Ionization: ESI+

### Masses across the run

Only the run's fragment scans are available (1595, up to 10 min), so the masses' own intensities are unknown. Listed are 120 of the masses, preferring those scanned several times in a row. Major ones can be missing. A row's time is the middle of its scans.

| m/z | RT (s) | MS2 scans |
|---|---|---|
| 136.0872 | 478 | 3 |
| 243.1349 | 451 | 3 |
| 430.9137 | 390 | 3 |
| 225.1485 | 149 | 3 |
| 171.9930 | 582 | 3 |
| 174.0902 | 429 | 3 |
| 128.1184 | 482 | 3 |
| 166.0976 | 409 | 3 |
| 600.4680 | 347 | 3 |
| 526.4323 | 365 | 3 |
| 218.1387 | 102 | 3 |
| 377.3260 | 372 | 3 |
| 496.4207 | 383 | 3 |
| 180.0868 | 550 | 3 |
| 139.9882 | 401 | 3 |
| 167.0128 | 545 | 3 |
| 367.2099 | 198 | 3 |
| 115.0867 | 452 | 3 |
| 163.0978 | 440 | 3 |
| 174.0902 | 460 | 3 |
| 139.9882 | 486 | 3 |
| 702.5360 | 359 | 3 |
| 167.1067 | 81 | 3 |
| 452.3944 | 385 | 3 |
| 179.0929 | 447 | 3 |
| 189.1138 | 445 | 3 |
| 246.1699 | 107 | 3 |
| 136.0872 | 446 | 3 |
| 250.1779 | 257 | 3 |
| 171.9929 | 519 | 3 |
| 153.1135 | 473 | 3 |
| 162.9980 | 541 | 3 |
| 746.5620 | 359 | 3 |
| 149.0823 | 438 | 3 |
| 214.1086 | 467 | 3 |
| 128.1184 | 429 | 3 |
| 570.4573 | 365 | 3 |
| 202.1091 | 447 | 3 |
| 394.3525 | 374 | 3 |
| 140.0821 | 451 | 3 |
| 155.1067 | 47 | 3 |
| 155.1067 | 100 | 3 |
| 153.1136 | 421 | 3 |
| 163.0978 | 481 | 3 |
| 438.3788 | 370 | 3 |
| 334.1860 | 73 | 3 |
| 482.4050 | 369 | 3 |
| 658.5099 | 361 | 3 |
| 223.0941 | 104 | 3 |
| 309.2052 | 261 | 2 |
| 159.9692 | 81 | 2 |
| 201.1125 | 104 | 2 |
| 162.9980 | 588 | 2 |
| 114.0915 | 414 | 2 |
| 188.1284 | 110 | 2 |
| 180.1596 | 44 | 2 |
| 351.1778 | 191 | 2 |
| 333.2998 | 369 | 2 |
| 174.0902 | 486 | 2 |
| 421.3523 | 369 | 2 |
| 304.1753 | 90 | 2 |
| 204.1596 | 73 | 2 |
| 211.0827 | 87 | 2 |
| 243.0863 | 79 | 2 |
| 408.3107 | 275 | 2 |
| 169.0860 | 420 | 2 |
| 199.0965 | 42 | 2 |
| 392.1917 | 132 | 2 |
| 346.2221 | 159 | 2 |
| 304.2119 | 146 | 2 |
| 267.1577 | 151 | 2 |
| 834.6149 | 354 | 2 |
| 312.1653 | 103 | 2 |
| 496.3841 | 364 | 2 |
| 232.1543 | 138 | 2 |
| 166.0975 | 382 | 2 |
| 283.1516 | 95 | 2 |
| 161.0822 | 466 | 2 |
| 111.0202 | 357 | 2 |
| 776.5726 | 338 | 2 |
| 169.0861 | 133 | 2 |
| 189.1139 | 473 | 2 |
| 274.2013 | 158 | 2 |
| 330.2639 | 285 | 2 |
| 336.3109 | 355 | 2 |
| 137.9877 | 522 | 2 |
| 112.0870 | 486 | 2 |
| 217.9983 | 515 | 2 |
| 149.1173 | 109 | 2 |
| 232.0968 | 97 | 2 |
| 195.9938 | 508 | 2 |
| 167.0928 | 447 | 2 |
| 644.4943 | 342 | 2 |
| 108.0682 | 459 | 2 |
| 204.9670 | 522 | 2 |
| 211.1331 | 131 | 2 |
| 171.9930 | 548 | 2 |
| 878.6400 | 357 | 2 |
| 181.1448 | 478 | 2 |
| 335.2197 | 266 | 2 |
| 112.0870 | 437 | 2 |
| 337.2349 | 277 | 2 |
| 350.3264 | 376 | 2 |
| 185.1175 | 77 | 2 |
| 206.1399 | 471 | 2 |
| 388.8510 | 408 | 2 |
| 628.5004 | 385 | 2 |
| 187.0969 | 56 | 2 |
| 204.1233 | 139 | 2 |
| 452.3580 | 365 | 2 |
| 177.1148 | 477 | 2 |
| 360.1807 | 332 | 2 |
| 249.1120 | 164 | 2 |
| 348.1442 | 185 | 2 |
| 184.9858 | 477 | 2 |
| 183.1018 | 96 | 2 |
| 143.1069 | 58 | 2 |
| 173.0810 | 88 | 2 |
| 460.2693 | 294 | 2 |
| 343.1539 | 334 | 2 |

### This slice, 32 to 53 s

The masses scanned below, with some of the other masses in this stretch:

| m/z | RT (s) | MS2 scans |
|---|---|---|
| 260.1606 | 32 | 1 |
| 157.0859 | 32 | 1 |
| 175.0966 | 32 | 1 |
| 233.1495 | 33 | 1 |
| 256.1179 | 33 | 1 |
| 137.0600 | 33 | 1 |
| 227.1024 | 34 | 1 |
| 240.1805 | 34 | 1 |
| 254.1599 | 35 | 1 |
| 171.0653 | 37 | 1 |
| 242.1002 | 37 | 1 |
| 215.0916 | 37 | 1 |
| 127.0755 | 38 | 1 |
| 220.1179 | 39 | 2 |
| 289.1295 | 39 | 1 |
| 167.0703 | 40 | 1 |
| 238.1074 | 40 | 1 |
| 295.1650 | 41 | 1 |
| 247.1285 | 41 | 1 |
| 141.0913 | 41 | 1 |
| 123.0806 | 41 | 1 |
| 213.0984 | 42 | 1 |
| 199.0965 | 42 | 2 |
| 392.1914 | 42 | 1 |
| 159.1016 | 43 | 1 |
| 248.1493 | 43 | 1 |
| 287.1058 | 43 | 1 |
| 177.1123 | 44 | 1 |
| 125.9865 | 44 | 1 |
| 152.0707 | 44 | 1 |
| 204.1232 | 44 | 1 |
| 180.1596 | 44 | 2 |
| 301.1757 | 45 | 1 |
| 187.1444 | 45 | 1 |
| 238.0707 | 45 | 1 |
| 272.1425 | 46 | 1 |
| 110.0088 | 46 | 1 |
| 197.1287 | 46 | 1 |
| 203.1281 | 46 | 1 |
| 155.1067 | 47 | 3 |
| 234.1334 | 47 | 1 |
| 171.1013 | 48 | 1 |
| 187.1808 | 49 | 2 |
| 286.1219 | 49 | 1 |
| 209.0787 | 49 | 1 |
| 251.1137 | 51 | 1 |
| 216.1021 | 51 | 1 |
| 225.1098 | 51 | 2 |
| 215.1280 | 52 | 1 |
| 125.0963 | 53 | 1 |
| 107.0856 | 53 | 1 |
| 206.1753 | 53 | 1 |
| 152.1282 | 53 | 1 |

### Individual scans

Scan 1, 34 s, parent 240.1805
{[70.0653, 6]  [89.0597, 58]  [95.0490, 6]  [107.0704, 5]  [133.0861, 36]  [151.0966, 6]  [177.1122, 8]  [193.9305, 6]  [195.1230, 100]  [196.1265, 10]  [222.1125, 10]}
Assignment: [M+NH4]+ of C10H22O5, probably 3,6,9,12-Tetraoxatetradecan-1-ol, CCOCCOCCOCCOCCO. (p = 0.70). Likely class: Organooxygen compounds.
Chance of each structure for C10H22O5 [M+NH4]+: 3,6,9,12-Tetraoxatetradecan-1-ol, CCOCCOCCOCCOCCO (70%); not listed (30%)
Annotated peaks: 89.0597 = C4H9O2+; 95.0490 = C6H7O+; 107.0704 = C4H11O3+ (*OCCOCCO); 151.0966 = C6H15O4+ (*OCCOCCOCCO); 177.1122 = C8H17O4+; 195.1230 = C8H19O5+

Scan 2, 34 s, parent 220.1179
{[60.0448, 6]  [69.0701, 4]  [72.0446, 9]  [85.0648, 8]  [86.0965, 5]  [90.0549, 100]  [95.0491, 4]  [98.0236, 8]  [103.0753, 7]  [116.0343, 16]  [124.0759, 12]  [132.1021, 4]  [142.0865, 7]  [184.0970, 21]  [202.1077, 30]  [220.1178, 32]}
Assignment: pantothenic acid, C9H17NO5, [M+H]+, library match (level 2). SMILES CC(C)(CO)C(O)C(=O)NCCC(=O)O.
Annotated peaks: 69.0701 = C5H9+; 72.0446 = C3H6NO+; 85.0648 = C5H9O+; 86.0965 = C5H12N+; 90.0549 = C3H8NO2+; 95.0491 = C6H7O+; 98.0236 = C4H4NO2+; 103.0753 = C5H11O2+ (*C(O)C(C)(C)CO); 116.0343 = C4H6NO3+ (*C(=O)NCCC(=O)O); 124.0759 = C7H10NO+; 142.0865 = C7H12NO2+; 184.0970 = C9H14NO3+; 202.1077 = C9H16NO4+; 220.1178 = C9H18NO5+ (precursor)

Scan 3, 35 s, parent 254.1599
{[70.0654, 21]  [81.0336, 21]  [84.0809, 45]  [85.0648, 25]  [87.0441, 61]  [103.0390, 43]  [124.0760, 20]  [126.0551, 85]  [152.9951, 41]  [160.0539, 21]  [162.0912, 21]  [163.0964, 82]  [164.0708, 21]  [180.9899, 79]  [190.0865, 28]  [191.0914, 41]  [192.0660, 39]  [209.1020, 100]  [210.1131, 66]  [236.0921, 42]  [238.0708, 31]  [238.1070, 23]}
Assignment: Tentative composition C10H24NO6+. A better scan would help confirm this. (p = 0.81).
Annotated peaks: 70.0654 = C4H8N+; 81.0336 = C5H5O+; 84.0809 = C5H10N+; 85.0648 = C5H9O+; 87.0441 = C4H7O2+; 103.0390 = C4H7O3+; 124.0760 = C7H10NO+; 126.0551 = C6H8NO2+; 163.0964 = C7H15O4+; 191.0914 = C8H15O5+; 209.1020 = C8H17O6+

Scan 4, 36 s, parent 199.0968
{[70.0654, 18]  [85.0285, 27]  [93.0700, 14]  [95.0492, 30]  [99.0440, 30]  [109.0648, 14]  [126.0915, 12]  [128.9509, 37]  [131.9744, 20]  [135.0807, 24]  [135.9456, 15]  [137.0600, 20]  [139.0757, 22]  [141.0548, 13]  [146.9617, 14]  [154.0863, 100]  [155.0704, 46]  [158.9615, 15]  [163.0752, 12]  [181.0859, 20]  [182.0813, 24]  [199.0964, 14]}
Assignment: Losses from the precursor: H2O to 181.0859, 2 H2O to 163.0752, C2H4O2 to 139.0757, CH2O2 + H2O to 135.0807. Fragments with one fitting formula: 155.0704 C8H11O3+, 154.0863 C8H12NO2+, 141.0548 C7H9O3+, 139.0757 C8H11O2+, 137.0600 C8H9O2+, 135.0807 C9H11O+, 126.0915 C7H12NO+, 109.0648 C7H9O+, 99.0440 C5H7O2+, 95.0492 C6H7O+, 93.0700 C7H9+, 85.0285 C4H5O2+, 70.0654 C4H8N+. Often a marker: 70.0654 (proline immonium); isomers are possible.

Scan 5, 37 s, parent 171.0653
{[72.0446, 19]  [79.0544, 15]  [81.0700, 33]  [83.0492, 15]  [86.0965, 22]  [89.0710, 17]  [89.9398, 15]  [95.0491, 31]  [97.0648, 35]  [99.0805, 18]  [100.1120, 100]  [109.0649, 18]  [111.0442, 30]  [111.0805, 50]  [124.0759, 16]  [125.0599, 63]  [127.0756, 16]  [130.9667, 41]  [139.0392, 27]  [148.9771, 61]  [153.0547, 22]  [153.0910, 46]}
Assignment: Losses from the precursor: CH4O to 139.0392, CH2O2 to 125.0599, C2H4O2 to 111.0442, C2H2O3 to 97.0648. Fragments with one fitting formula: 153.0547 C8H9O3+, 139.0392 C7H7O3+, 127.0756 C7H11O2+, 125.0599 C7H9O2+, 111.0805 C7H11O+, 111.0442 C6H7O2+, 109.0649 C7H9O+, 99.0805 C6H11O+, 97.0648 C6H9O+, 95.0491 C6H7O+, 89.0710 C3H9N2O+, 83.0492 C5H7O+, 81.0700 C6H9+, 79.0544 C6H7+.

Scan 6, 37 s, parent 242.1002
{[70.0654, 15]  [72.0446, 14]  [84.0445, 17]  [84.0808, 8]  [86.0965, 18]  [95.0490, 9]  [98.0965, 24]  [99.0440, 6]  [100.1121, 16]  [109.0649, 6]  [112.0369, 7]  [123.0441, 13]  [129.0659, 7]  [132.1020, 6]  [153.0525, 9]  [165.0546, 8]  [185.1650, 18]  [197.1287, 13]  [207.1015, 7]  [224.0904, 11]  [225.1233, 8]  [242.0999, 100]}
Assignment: Elutes with scan 2, and together they fit one molecule, C9H17NO5, as [M+H]+ there and [M+Na]+ here. [M+Na]+ of C9H17NO5; best candidate, uncertain: pantothenic acid, CC(C)(CO)C(O)C(=O)NCCC(=O)O. A better scan would help confirm this. (p = 0.54).
Chance of each structure for C9H17NO5 [M+Na]+: pantothenic acid, CC(C)(CO)C(O)C(=O)NCCC(=O)O (54%); not listed (46%)
Annotated peaks: 70.0654 = C4H8N+; 72.0446 = C3H6NO+; 84.0445 = C4H6NO+; 84.0808 = C5H10N+; 86.0965 = C5H12N+; 95.0490 = C6H7O+; 98.0965 = C6H12N+; 99.0440 = C5H7O2+; 100.1121 = C6H14N+; 109.0649 = C7H9O+; 112.0369 = C3H7NNaO2+; 123.0441 = C7H7O2+; 132.1020 = C6H14NO2+; 153.0525 = C6H10NaO3+; 165.0546 = C9H9O3+; 224.0904 = C9H15NNaO4+; 242.0999 = C9H17NNaO5+ (precursor)

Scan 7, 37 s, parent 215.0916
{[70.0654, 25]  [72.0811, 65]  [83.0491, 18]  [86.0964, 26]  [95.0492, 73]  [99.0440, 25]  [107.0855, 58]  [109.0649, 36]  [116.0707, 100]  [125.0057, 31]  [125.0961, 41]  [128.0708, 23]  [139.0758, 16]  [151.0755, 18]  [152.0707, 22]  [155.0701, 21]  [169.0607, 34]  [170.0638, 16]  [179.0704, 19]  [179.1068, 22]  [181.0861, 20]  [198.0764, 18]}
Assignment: Losses from the precursor: 2 H2O to 179.0704, C2H4O2 to 155.0701, CH2O2 + H2O to 151.0755, C5H8O4 to 83.0491. Fragments with one fitting formula: 169.0607 C7H9N2O3+, 155.0701 C8H11O3+, 152.0707 C8H10NO2+, 151.0755 C9H11O2+, 139.0758 C8H11O2+, 125.0961 C8H13O+, 109.0649 C7H9O+, 107.0855 C8H11+, 99.0440 C5H7O2+, 95.0492 C6H7O+, 83.0491 C5H7O+, 72.0811 C4H10N+, 70.0654 C4H8N+. Often a marker: 70.0654 (proline immonium); isomers are possible.

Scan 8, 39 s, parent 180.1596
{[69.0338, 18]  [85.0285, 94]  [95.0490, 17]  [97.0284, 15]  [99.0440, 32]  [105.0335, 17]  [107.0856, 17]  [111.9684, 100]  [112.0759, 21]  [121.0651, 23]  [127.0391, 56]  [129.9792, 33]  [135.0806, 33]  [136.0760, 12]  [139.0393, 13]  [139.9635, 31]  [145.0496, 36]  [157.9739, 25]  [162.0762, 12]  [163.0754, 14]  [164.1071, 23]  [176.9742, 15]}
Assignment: Reads as inorganic or metal-containing ion. A better scan would help confirm this. (p = 0.78)

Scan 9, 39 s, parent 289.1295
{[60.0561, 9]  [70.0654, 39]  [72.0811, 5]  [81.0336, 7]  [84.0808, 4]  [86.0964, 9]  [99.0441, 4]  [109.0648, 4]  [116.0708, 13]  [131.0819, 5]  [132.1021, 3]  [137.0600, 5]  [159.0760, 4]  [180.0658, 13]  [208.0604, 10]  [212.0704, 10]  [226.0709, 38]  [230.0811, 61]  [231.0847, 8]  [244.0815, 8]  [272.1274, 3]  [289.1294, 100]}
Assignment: Tentative composition C14H17N4O3+. (p = 0.57).
Annotated peaks: 70.0654 = C4H8N+; 72.0811 = C4H10N+; 81.0336 = C5H5O+; 84.0808 = C5H10N+; 86.0964 = C5H12N+; 99.0441 = C5H7O2+; 109.0648 = C7H9O+; 116.0708 = C5H10NO2+; 131.0819 = C5H11N2O2+; 137.0600 = C8H9O2+; 159.0760 = C6H11N2O3+; 180.0658 = C9H10NO3+; 212.0704 = C13H10NO2+; 230.0811 = C13H12NO3+; 289.1294 = C14H17N4O3+ (precursor)

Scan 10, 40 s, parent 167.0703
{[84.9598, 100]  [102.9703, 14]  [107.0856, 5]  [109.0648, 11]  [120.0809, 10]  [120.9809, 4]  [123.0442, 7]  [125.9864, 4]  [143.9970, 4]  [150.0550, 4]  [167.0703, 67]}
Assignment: The ion is C9H11O3+. Some main peaks are unassigned, so the spectrum may be mixed.

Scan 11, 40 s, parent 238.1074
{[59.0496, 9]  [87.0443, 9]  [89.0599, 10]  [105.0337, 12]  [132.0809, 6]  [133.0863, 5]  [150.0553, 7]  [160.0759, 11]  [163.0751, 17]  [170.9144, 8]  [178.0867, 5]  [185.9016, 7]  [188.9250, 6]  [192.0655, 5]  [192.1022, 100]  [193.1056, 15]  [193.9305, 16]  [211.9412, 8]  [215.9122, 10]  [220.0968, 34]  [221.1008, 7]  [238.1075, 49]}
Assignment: The ion is C12H16NO4+. (p = 0.99).
Annotated peaks: 59.0496 = C3H7O+; 87.0443 = C4H7O2+; 89.0599 = C4H9O2+; 105.0337 = C7H5O+; 132.0809 = C9H10N+; 133.0863 = C6H13O3+; 150.0553 = C8H8NO2+; 160.0759 = C10H10NO+; 163.0751 = C10H11O2+; 178.0867 = C10H12NO2+; 192.0655 = C10H10NO3+; 192.1022 = C11H14NO2+; 220.0968 = C12H14NO3+; 238.1075 = C12H16NO4+ (precursor)

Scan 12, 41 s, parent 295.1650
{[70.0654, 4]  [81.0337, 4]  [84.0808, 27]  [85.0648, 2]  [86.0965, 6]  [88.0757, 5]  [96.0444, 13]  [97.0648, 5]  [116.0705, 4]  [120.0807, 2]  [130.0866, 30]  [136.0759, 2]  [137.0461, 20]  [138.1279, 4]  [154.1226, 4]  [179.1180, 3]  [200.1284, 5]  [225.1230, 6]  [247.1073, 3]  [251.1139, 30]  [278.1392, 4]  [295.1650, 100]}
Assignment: The ion is C15H23N2O4+. (p = 0.96).
Chance of each structure for C15H23N2O4 [M]+: CC(C)C(NC(=O)CCCC[n+]1cccc(O)c1)C(=O)O (in silico) (13%); not listed (87%)
Annotated peaks: 70.0654 = C4H8N+; 81.0337 = C5H5O+; 84.0808 = C5H10N+; 85.0648 = C5H9O+; 86.0965 = C5H12N+; 88.0757 = C4H10NO+; 96.0444 = C5H6NO+; 97.0648 = C6H9O+; 116.0705 = C5H10NO2+; 120.0807 = C8H10N+; 130.0866 = C6H12NO2+; 136.0759 = C8H10NO+; 138.1279 = C9H16N+; 154.1226 = C9H16NO+; 179.1180 = C10H15N2O+; 200.1284 = C10H18NO3+; 225.1230 = C11H17N2O3+; 247.1073 = C13H15N2O3+; 278.1392 = C15H20NO4+; 295.1650 = C15H23N2O4+ (precursor)

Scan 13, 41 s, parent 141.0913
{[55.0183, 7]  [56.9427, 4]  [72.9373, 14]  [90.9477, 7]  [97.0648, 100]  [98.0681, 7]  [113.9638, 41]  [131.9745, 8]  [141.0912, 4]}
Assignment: The ion is C8H13O2+. (p = 1.00).
Chance of each structure for C8H12O2 [M+H]+: ethenyl hex-2-enoate, C=COC(=O)C=CCCC (23%); 6-ethenoxyhex-1-en-3-one, C=COCCCC(=O)C=C (7%); CCCC=CC(=O)CC=O (in silico) (5%); 5-oxooct-6-enal, CC=CC(=O)CCCC=O (4%); ethenyl 4-methylpent-2-enoate, C=COC(=O)C=CC(C)C (4%); not listed (57%)
Annotated peaks: 55.0183 = C3H3O+; 97.0648 = C6H9O+; 141.0912 = C8H13O2+ (precursor)

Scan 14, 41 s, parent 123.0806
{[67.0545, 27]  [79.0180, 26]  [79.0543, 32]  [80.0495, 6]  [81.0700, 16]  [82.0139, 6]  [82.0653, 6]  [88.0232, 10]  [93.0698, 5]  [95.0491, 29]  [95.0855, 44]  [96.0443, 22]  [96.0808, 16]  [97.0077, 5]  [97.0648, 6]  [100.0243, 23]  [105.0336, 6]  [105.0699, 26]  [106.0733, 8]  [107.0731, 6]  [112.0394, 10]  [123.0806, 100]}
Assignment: The ion is C8H11O+. Possibly formed in the source. (p = 0.99).
Annotated peaks: 67.0545 = C5H7+; 79.0180 = C5H3O+; 79.0543 = C6H7+; 81.0700 = C6H9+; 93.0698 = C7H9+; 95.0491 = C6H7O+; 95.0855 = C7H11+; 97.0648 = C6H9O+; 105.0699 = C8H9+; 123.0806 = C8H11O+ (precursor)

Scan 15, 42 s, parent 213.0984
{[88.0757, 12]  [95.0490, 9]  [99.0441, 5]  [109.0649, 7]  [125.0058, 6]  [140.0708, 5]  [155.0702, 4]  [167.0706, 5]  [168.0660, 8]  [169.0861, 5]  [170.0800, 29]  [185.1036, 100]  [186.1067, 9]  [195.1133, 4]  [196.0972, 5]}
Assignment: Ion C8H13N4O3+, likely [M+H]+ of C8H12N4O3; structure open. (p = 0.86).
Chance of each structure for C8H12N4O3 [M+H]+: CN(C=O)c1c(N)n(C)c(=O)n(C)c1=O (48%); not listed (52%)
Annotated peaks: 88.0757 = C4H10NO+; 95.0490 = C6H7O+; 99.0441 = C5H7O2+; 140.0708 = C7H10NO2+; 170.0800 = C6H10N4O2+•; 185.1036 = C7H13N4O2+

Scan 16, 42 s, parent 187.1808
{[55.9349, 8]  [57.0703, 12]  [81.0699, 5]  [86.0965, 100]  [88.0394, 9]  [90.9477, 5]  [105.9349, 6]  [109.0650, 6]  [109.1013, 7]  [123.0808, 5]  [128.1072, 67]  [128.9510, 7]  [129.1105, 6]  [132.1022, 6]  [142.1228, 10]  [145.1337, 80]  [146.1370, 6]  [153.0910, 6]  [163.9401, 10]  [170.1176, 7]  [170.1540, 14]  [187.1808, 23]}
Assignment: Ion C10H23N2O+, likely [M+H]+ of C10H22N2O; structure open. (p = 0.95).
Annotated peaks: 57.0703 = C4H9+; 81.0699 = C6H9+; 86.0965 = C5H12N+; 109.1013 = C8H13+; 128.1072 = C7H14NO+; 142.1228 = C8H16NO+; 145.1337 = C7H17N2O+; 170.1540 = C10H20NO+; 187.1808 = C10H23N2O+ (precursor)

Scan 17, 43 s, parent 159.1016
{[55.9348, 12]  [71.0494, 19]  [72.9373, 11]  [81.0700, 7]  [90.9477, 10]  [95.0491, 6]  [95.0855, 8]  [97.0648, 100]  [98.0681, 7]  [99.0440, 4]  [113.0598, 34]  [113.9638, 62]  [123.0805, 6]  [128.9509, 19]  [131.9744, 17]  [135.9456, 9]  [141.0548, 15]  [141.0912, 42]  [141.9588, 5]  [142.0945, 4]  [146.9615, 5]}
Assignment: Ion C8H15O3+, likely [M+H]+ of C8H14O3; structure open. (p = 0.94).
Annotated peaks: 71.0494 = C4H7O+; 81.0700 = C6H9+; 95.0491 = C6H7O+; 95.0855 = C7H11+; 97.0648 = C6H9O+; 99.0440 = C5H7O2+; 113.0598 = C6H9O2+; 123.0805 = C8H11O+; 141.0912 = C8H13O2+

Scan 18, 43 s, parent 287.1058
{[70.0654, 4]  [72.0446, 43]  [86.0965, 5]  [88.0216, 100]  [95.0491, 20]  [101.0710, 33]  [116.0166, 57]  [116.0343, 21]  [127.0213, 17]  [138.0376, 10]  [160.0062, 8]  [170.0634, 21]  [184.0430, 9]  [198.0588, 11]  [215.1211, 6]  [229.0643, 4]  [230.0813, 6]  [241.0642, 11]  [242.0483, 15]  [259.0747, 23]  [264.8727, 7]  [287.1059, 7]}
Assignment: Ion C12H19N2O4S+, likely [M+H]+ of C12H18N2O4S; structure open. (p = 0.81).
Chance of each structure for C12H18N2O4S [M+H]+: CN(C)Cc1ccc(CSCCNC(=O)C(=O)O)o1 (in silico) (22%); not listed (78%)
Annotated peaks: 70.0654 = C4H8N+; 72.0446 = C3H6NO+; 86.0965 = C5H12N+; 88.0216 = C3H6NS+; 95.0491 = C6H7O+; 101.0710 = C4H9N2O+; 116.0166 = C4H6NOS+; 116.0343 = C4H6NO3+; 127.0213 = C6H7OS+; 138.0376 = C7H8NS+; 160.0062 = C5H6NO3S+; 170.0634 = C8H12NOS+; 184.0430 = C8H10NO2S+; 198.0588 = C9H12NO2S+; 215.1211 = C10H19N2OS+; 229.0643 = C9H13N2O3S+; 241.0642 = C10H13N2O3S+; 242.0483 = C10H12NO4S+; 259.0747 = C10H15N2O4S+; 287.1059 = C12H19N2O4S+ (precursor)

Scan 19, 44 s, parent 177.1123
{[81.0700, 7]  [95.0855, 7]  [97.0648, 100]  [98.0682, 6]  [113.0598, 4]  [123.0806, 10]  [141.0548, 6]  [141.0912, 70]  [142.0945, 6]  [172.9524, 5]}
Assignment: Ion C8H17O4+, likely [M+H]+ of C8H16O4; structure open. (p = 0.95).
Chance of each structure for C8H16O4 [M+H]+: CC(O)C1(O)CCC(O)OC1C (in silico) (18%); 2,3-Dihydropyrenophorolic acid, CC(O)CCC(O)CCC(=O)O (4%); not listed (78%)
Annotated peaks: 81.0700 = C6H9+; 95.0855 = C7H11+; 97.0648 = C6H9O+; 113.0598 = C6H9O2+; 123.0806 = C8H11O+; 141.0912 = C8H13O2+

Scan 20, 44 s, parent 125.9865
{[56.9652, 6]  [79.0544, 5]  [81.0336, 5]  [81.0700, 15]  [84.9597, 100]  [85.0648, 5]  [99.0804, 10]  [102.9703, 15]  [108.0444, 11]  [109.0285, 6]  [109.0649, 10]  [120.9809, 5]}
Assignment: Probably not a sample metabolite as such: calcium adduct ion, CaC3H4NO2+. (p = 0.65)

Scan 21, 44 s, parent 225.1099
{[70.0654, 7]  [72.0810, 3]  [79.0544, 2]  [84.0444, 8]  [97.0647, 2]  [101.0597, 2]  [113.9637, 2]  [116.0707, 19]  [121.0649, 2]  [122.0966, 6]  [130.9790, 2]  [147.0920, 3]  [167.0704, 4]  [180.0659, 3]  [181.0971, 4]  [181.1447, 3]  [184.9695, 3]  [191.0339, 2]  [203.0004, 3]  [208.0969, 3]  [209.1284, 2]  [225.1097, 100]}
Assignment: Candidate ion formulas, none certain: C8H13N6O2+ 0.36. Fragments with one fitting formula: 147.0920 C9H11N2+, 122.0966 C8H12N+, 116.0707 C5H10NO2+, 101.0597 C5H9O2+, 97.0647 C6H9O+, 72.0810 C4H10N+, 70.0654 C4H8N+. Often a marker: 70.0654 (proline immonium); isomers are possible.

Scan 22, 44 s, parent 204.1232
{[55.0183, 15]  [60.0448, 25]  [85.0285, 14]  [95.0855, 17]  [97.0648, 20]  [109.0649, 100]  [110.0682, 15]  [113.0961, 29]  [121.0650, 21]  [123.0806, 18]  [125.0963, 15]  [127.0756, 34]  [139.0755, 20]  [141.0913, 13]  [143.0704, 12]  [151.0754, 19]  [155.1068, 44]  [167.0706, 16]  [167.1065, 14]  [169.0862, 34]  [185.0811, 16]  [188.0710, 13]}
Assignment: The ion is C9H18NO4+. (p = 0.94).
Annotated peaks: 55.0183 = C3H3O+; 85.0285 = C4H5O2+; 95.0855 = C7H11+; 97.0648 = C6H9O+; 109.0649 = C7H9O+; 113.0961 = C7H13O+; 121.0650 = C8H9O+; 123.0806 = C8H11O+; 125.0963 = C8H13O+; 127.0756 = C7H11O2+; 139.0755 = C8H11O2+; 141.0913 = C8H13O2+; 143.0704 = C7H11O3+; 151.0754 = C9H11O2+; 169.0862 = C9H13O3+

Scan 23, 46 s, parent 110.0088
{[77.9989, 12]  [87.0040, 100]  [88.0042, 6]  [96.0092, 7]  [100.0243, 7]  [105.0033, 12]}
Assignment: Probably not a sample metabolite as such: magnesium adduct ion, MgC3H4NO2+. (p = 0.94)

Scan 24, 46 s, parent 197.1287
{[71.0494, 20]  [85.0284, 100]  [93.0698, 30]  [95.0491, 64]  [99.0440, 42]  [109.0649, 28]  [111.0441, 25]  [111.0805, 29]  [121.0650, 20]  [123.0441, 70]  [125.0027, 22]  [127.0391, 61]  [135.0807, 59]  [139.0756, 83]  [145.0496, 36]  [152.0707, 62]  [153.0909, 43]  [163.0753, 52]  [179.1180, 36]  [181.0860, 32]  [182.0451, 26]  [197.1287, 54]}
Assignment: Losses from the precursor: H2O to 179.1180, C2H7N to 152.0707. Fragments with one fitting formula: 152.0707 C8H10NO2+, 139.0756 C8H11O2+, 135.0807 C9H11O+, 123.0441 C7H7O2+, 121.0650 C8H9O+, 111.0805 C7H11O+, 111.0441 C6H7O2+, 109.0649 C7H9O+, 99.0440 C5H7O2+, 95.0491 C6H7O+, 93.0698 C7H9+, 85.0284 C4H5O2+, 71.0494 C4H7O+.

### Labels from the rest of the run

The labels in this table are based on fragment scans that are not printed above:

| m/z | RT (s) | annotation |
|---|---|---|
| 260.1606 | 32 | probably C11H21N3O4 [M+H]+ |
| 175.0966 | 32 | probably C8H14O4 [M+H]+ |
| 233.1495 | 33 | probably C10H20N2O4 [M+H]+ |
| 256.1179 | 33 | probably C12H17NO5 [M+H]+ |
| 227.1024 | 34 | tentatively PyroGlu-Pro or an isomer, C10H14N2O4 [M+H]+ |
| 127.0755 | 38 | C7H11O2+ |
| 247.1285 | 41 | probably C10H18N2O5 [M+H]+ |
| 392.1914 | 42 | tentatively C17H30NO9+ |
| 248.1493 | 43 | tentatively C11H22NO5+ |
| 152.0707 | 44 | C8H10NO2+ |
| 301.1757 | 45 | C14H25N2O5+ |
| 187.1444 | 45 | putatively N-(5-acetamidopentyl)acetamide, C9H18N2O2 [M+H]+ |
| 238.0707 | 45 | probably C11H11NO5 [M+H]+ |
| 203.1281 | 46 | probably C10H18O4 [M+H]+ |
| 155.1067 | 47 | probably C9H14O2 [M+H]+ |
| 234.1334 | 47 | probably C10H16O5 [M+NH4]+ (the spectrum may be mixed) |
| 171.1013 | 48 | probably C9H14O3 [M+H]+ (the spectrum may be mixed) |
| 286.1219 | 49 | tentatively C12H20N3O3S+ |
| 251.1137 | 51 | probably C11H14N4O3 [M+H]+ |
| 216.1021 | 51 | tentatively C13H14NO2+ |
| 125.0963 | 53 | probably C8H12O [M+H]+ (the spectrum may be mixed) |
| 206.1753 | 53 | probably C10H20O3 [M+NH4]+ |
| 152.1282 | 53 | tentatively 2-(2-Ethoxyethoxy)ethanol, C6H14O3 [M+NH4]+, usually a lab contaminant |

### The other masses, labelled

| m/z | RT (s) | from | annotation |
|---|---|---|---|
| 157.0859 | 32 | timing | probably [M+H-H2O]+ of the molecule that gives 175.0966 (C8H14O4) |
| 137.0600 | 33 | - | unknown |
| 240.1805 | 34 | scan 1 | likely 3,6,9,12-Tetraoxatetradecan-1-ol, C10H22O5 [M+NH4]+, usually a lab contaminant |
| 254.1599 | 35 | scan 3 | tentatively C10H24NO6+ |
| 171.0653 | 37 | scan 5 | unknown |
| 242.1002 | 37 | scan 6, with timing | probably [M+Na]+ of the molecule that gives 220.1179 (putatively pantothenic acid) |
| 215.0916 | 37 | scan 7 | unknown |
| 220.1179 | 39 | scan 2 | putatively pantothenic acid, C9H17NO5 [M+H]+ |
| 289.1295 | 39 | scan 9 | tentatively C14H17N4O3+ |
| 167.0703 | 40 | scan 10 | probably C9H11O3+ (the spectrum may be mixed) |
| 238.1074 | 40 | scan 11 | C12H16NO4+ |
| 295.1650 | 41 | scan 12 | C15H23N2O4+ |
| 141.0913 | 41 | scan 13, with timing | probably [M+H-2H2O]+ of the molecule that gives 177.1123 (C8H16O4) |
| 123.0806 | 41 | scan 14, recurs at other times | C8H11O+ (perhaps background, or a peak's tail) |
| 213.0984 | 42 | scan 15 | probably C8H12N4O3 [M+H]+ |
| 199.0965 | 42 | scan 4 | unknown |
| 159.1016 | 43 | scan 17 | probably C8H14O3 [M+H]+ |
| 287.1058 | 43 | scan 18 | probably C12H18N2O4S [M+H]+ |
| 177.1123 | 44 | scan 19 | probably C8H16O4 [M+H]+ |
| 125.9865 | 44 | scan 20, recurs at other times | probably a calcium adduct ion (perhaps background, or a peak's tail) |
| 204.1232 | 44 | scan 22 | C9H18NO4+ |
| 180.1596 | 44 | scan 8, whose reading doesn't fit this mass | unknown |
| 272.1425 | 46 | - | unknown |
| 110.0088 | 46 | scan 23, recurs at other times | probably a magnesium adduct ion (perhaps background, or a peak's tail) |
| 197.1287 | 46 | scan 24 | unknown |
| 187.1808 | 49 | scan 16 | probably C10H22N2O [M+H]+ |
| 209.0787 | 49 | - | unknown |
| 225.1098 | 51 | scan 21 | unknown |
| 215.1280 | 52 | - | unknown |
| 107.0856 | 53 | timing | probably [M+H-H2O]+ of the molecule that gives 125.0963 (C8H12O) |

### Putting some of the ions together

- At 32 s, 2 masses probably come from one molecule, C8H14O4: 175.0966 [M+H]+ and 157.0859 [M+H-H2O]+.
- At 39 s, 2 masses probably come from one molecule, putatively pantothenic acid (C9H17NO5): 220.1179 [M+H]+ and 242.1002 [M+Na]+.
- At 44 s, 2 masses probably come from one molecule, C8H16O4: 177.1123 [M+H]+ and 141.0913 [M+H-2H2O]+.
- At 53 s, 2 masses probably come from one molecule, C8H12O: 125.0963 [M+H]+ and 107.0856 [M+H-H2O]+.